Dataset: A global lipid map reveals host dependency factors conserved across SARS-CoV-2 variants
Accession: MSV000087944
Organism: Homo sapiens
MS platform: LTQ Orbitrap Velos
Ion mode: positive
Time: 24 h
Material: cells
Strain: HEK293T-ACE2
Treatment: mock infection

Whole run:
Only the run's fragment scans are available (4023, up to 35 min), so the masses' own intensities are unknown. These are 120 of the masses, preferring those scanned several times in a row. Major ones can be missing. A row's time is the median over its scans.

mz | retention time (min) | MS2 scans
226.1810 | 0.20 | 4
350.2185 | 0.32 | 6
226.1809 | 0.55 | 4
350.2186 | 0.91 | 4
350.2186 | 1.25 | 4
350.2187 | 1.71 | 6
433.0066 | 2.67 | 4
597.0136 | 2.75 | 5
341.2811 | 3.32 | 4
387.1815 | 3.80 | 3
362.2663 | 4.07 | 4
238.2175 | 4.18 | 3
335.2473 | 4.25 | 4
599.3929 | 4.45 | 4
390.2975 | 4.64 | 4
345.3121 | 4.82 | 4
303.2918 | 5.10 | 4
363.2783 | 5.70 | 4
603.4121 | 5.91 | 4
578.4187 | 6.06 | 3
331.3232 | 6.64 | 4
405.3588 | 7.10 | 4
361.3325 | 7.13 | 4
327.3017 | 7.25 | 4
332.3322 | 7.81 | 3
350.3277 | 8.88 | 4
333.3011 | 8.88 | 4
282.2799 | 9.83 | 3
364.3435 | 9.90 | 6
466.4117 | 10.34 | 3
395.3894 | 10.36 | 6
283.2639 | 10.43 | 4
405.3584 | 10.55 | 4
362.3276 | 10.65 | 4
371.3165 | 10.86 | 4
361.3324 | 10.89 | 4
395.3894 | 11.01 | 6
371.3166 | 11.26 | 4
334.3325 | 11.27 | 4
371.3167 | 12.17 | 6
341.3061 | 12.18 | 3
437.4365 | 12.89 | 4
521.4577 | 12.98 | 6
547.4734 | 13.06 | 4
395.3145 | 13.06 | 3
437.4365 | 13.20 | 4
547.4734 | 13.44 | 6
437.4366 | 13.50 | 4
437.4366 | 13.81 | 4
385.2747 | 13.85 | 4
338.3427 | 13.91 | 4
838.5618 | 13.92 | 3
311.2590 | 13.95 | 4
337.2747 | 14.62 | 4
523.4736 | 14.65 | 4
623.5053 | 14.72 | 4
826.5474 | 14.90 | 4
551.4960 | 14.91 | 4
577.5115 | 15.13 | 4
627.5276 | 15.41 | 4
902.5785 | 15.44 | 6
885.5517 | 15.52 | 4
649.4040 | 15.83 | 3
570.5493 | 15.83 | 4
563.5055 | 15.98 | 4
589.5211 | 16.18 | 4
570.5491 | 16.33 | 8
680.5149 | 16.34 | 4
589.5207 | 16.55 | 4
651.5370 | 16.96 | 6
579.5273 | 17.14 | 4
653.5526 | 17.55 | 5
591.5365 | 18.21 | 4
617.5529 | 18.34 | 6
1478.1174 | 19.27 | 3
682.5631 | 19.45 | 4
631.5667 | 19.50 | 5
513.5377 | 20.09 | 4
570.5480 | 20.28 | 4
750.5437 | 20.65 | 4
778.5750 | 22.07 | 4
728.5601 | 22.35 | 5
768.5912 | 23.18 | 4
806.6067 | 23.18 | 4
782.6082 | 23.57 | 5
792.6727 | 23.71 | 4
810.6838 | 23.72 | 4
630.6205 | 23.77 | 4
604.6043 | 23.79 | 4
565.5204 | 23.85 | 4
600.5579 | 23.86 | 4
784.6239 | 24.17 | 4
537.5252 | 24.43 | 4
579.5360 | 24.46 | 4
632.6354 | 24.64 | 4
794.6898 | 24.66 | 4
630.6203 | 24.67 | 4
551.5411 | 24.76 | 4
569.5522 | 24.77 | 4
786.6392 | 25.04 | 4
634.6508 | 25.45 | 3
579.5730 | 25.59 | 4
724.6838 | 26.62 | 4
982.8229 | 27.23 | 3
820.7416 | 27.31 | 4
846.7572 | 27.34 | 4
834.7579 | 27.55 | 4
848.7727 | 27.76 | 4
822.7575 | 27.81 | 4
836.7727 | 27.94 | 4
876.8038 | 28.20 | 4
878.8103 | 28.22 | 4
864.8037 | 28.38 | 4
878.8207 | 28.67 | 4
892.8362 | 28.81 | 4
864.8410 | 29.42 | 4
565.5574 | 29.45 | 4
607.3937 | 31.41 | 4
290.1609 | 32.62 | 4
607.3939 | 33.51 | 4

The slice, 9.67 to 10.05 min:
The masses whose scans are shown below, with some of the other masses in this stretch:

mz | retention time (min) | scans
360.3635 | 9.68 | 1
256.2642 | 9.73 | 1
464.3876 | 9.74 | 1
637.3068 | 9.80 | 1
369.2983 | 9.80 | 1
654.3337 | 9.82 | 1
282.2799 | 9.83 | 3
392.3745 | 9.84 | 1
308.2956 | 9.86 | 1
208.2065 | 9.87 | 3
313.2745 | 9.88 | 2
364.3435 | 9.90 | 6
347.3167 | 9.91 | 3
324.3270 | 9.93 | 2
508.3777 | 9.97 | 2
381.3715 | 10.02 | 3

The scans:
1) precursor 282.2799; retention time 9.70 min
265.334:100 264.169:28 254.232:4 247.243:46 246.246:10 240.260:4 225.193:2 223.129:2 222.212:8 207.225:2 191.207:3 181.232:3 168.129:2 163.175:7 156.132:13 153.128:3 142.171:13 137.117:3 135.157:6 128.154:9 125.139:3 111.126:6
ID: Ion formula probably C18H36NO+. Much of the strong signal is not assigned to this ion.

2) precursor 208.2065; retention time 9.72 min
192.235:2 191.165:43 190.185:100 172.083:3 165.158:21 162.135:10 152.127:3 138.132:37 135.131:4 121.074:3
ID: Ion formula probably C14H26N+. A better scan would help confirm this. Much of the strong signal is not assigned to this ion.

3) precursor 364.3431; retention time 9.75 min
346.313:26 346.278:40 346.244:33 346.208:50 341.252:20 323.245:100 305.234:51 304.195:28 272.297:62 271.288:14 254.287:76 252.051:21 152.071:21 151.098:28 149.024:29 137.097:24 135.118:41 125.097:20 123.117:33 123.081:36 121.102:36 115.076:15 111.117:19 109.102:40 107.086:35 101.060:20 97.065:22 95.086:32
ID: Ion formula probably C20H46NO4+. This ion alone may not settle the call.

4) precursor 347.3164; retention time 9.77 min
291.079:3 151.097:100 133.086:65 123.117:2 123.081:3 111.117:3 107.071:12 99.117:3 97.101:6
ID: Tentatively 2-[2-(2-tetradecoxyethoxy)ethoxy]ethanol, CCCCCCCCCCCCCCOCCOCCOCCO or a related isomer (C20H42O4, [M+H]+). Confidence 0.52. Likely class: Organooxygen compounds.
Peak formulas, by exact mass: 97.101 C7H13+; 107.071 C4H11O3+; 151.097 C6H15O4+
Candidates for C20H42O4 [M+H]+, with the chance of each: 2-[2-(2-tetradecoxyethoxy)ethoxy]ethanol, CCCCCCCCCCCCCCOCCOCCOCCO 40%; other 60%

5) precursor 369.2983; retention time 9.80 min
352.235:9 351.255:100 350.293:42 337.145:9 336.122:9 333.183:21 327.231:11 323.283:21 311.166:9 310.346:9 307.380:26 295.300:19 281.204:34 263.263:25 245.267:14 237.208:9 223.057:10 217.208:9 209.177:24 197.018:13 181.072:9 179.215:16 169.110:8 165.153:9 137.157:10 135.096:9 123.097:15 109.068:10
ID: Ion formula probably C22H41O4+. A better scan would help confirm this.

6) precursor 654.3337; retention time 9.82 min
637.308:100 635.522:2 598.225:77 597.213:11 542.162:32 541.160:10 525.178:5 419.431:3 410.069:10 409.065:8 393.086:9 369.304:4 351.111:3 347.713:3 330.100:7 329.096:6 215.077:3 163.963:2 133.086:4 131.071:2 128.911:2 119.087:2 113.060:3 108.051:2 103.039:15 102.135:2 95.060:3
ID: Neutral losses: NH3 to 637.308. Small ions: 103.039 C4H7O3+.

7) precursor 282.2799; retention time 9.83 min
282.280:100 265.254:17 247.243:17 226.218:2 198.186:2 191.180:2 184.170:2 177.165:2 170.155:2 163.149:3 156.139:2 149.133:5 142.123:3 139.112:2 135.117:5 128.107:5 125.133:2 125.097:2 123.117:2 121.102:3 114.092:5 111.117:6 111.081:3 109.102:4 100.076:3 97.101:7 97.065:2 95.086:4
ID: Tentatively the lipid FA 18:1 amide (C18H35NO, [M+H]+). Confidence 0.61.
Peak formulas, by exact mass: 95.086 C7H11+; 97.065 C6H9O+; 97.101 C7H13+; 100.076 C5H10NO+; 109.102 C8H13+; 111.081 C7H11O+; 111.117 C8H15+; 114.092 C6H12NO+; 121.102 C9H13+; 123.117 C9H15+; 125.097 C8H13O+; 125.133 C9H17+; 128.107 C7H14NO+; 135.117 C10H15+; 139.112 C9H15O+; 142.123 C8H16NO+; 149.133 C11H17+; 156.139 C9H18NO+; 170.155 C10H20NO+; 184.170 C11H22NO+ (C7H14 lost); 198.186 C12H24NO+ (C6H12 lost); 226.218 C14H28NO+ (C4H8 lost); 247.243 C18H31+ (H2O + NH3 lost); 265.254 C18H33O+ (NH3 lost); 282.280 C18H36NO+ precursor

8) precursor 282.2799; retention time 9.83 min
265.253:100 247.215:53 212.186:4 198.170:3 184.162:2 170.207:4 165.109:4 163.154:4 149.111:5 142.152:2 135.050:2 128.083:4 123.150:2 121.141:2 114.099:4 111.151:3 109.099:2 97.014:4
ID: Composition C18H36NO+; not identified further. Confidence 0.98.
Peak formulas, by exact mass: 265.253 C18H33O+ (NH3 lost)

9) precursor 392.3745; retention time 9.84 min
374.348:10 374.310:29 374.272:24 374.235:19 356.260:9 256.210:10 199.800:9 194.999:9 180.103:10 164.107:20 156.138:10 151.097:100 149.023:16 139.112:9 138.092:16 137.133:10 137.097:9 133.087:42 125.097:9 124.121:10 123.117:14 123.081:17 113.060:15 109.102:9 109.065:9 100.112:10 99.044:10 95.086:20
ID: Small ions: 138.092 C8H12NO+, 137.133 C10H17+, 133.087 C6H13O3+, 123.117 C9H15+, 109.102 C8H13+, 100.112 C6H14N+, 95.086 C7H11+. Commonly read as 133.087 (polyethylene glycol unit), though other structures fit.

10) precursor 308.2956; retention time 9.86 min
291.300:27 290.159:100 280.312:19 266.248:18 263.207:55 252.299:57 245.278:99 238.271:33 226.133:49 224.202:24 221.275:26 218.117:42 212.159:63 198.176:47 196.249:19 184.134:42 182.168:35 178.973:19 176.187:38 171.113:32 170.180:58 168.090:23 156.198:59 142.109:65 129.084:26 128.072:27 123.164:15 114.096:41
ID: Ion formula probably C20H38NO+. A better scan would help confirm this. Much of the strong signal is not assigned to this ion.

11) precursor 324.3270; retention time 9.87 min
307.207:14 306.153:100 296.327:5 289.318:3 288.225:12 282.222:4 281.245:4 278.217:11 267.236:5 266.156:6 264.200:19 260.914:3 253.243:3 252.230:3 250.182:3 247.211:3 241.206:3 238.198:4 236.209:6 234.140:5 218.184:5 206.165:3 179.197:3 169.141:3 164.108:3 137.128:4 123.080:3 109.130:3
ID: Ion formula probably C21H42NO+. A better scan would help confirm this. Much of the strong signal is not assigned to this ion.

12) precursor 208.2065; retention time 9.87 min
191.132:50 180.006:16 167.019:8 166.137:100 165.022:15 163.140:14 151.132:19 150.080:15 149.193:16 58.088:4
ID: Ion formula probably C14H26N+. Much of the strong signal is not assigned to this ion.

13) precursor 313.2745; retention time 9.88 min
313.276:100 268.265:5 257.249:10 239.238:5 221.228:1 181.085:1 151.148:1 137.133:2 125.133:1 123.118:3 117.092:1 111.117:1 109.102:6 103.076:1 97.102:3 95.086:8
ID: Likely the lipid MG 16:0 (C19H38O4, [M+H-H2O]+). Confidence 0.73.
Peak formulas, by exact mass: 95.086 C7H11+; 97.102 C7H13+; 103.076 C5H11O2+; 109.102 C8H13+; 111.117 C8H15+; 117.092 C6H13O2+; 123.118 C9H15+; 125.133 C9H17+; 137.133 C10H17+; 151.148 C11H19+; 221.228 C16H29+ (C3H8O3 lost); 239.238 C16H31O+ (C3H6O2 lost); 257.249 C16H33O2+ (C3H4O lost); 313.276 C19H37O3+ precursor

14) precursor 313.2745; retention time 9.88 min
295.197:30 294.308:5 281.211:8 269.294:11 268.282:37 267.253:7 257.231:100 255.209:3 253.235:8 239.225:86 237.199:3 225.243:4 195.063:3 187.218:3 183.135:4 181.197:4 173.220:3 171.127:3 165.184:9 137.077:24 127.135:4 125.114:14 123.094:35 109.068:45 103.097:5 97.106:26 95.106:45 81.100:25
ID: Ion formula probably C19H37O3+. A better scan would help confirm this. Much of the strong signal is not assigned to this ion.

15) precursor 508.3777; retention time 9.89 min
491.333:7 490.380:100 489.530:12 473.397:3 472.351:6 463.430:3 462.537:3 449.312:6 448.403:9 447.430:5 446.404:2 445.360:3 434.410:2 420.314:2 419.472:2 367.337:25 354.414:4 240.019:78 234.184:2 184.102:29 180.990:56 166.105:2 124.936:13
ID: Ion formula probably C26H55NO6P+.

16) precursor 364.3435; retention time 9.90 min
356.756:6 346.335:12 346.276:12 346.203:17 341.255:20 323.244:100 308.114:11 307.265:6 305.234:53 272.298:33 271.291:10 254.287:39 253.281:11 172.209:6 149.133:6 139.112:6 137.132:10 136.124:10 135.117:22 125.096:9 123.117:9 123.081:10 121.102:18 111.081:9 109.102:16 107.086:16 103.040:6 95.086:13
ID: Appears at about the same time as scan 4, and the two masses fit one molecule, C20H42O4, as [M+H]+ there and [M+NH4]+ here. So this ion is probably C20H46NO4+.

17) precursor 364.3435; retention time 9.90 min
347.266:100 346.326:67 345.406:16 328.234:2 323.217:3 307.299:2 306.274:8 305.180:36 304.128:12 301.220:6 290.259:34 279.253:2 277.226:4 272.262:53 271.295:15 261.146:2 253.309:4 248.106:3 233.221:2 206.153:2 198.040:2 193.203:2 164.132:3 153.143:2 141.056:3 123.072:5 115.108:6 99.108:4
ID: Elutes with scan 4, and the two masses fit one molecule, C20H42O4, as [M+H]+ there and [M+NH4]+ here. The ion is then C20H46NO4+.

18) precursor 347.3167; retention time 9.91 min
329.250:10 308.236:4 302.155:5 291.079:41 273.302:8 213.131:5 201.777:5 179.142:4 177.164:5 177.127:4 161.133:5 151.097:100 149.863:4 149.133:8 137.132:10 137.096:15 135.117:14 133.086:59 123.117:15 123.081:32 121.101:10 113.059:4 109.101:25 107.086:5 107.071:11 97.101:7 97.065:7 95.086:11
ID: C20H43O4+; most likely C20H42O4 as [M+H]+. No structure assigned. Confidence 0.97.
Peak formulas, by exact mass: 95.086 C7H11+; 97.065 C6H9O+; 97.101 C7H13+; 107.071 C4H11O3+; 107.086 C8H11+; 109.101 C8H13+; 113.059 C6H9O2+; 121.101 C9H13+; 123.081 C8H11O+; 123.117 C9H15+; 135.117 C10H15+; 137.096 C9H13O+; 137.132 C10H17+; 149.133 C11H17+; 151.097 C6H15O4+; 161.133 C12H17+; 177.164 C13H21+
Candidates for C20H42O4 [M+H]+, with the chance of each: 2-[2-(2-tetradecoxyethoxy)ethoxy]ethanol, CCCCCCCCCCCCCCOCCOCCOCCO 49%; other 51%

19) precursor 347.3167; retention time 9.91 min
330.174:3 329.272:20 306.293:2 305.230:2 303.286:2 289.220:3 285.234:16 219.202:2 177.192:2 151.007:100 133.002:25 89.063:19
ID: Composition C20H43O4+; not identified further. A better scan would help confirm this. Much of the strong signal is not assigned to this ion.

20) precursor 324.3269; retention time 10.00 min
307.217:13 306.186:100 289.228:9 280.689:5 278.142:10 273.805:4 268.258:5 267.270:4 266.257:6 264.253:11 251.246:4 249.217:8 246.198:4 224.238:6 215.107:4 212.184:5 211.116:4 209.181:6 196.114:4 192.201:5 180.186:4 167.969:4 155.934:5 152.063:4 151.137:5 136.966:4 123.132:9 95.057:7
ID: Ion formula probably C21H42NO+. A better scan would help confirm this. Much of the strong signal is not assigned to this ion.

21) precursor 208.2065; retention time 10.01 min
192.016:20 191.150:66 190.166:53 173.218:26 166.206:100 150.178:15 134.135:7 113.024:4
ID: Ion formula probably C14H26N+. Much of the strong signal is not assigned to this ion.

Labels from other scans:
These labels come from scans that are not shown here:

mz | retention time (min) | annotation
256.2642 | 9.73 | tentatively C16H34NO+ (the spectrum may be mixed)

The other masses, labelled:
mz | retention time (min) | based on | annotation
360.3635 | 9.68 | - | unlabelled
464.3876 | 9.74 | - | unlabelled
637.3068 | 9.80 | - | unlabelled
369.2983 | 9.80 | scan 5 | tentatively C22H41O4+
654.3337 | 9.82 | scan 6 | unlabelled
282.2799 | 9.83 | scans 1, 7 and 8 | tentatively FA 18:1 amide, C18H35NO [M+H]+, usually a lab contaminant
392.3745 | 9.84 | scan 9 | unlabelled
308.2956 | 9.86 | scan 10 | tentatively C20H38NO+ (the spectrum may be mixed)
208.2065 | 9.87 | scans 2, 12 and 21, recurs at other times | tentatively C14H26N+ (the spectrum may be mixed) (perhaps background, or a peak's tail)
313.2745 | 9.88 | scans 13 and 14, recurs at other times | likely MG 16:0, C19H38O4 [M+H-H2O]+ (perhaps background, or a peak's tail)
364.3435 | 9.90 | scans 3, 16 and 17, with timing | probably [M+NH4]+ of the molecule that gives 347.3167 (tentatively 2-[2-(2-tetradecoxyethoxy)ethoxy]ethanol or an isomer), usually a lab contaminant
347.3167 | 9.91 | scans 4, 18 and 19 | tentatively 2-[2-(2-tetradecoxyethoxy)ethoxy]ethanol or an isomer, C20H42O4 [M+H]+, usually a lab contaminant
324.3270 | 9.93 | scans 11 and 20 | tentatively C21H42NO+ (the spectrum may be mixed)
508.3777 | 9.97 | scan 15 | tentatively C26H55NO6P+
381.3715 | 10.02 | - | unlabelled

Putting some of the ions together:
- At 9.91 min, 2 masses probably come from one molecule, tentatively 2-[2-(2-tetradecoxyethoxy)ethoxy]ethanol or an isomer (C20H42O4), usually a lab contaminant: 347.3167 [M+H]+ and 364.3435 [M+NH4]+.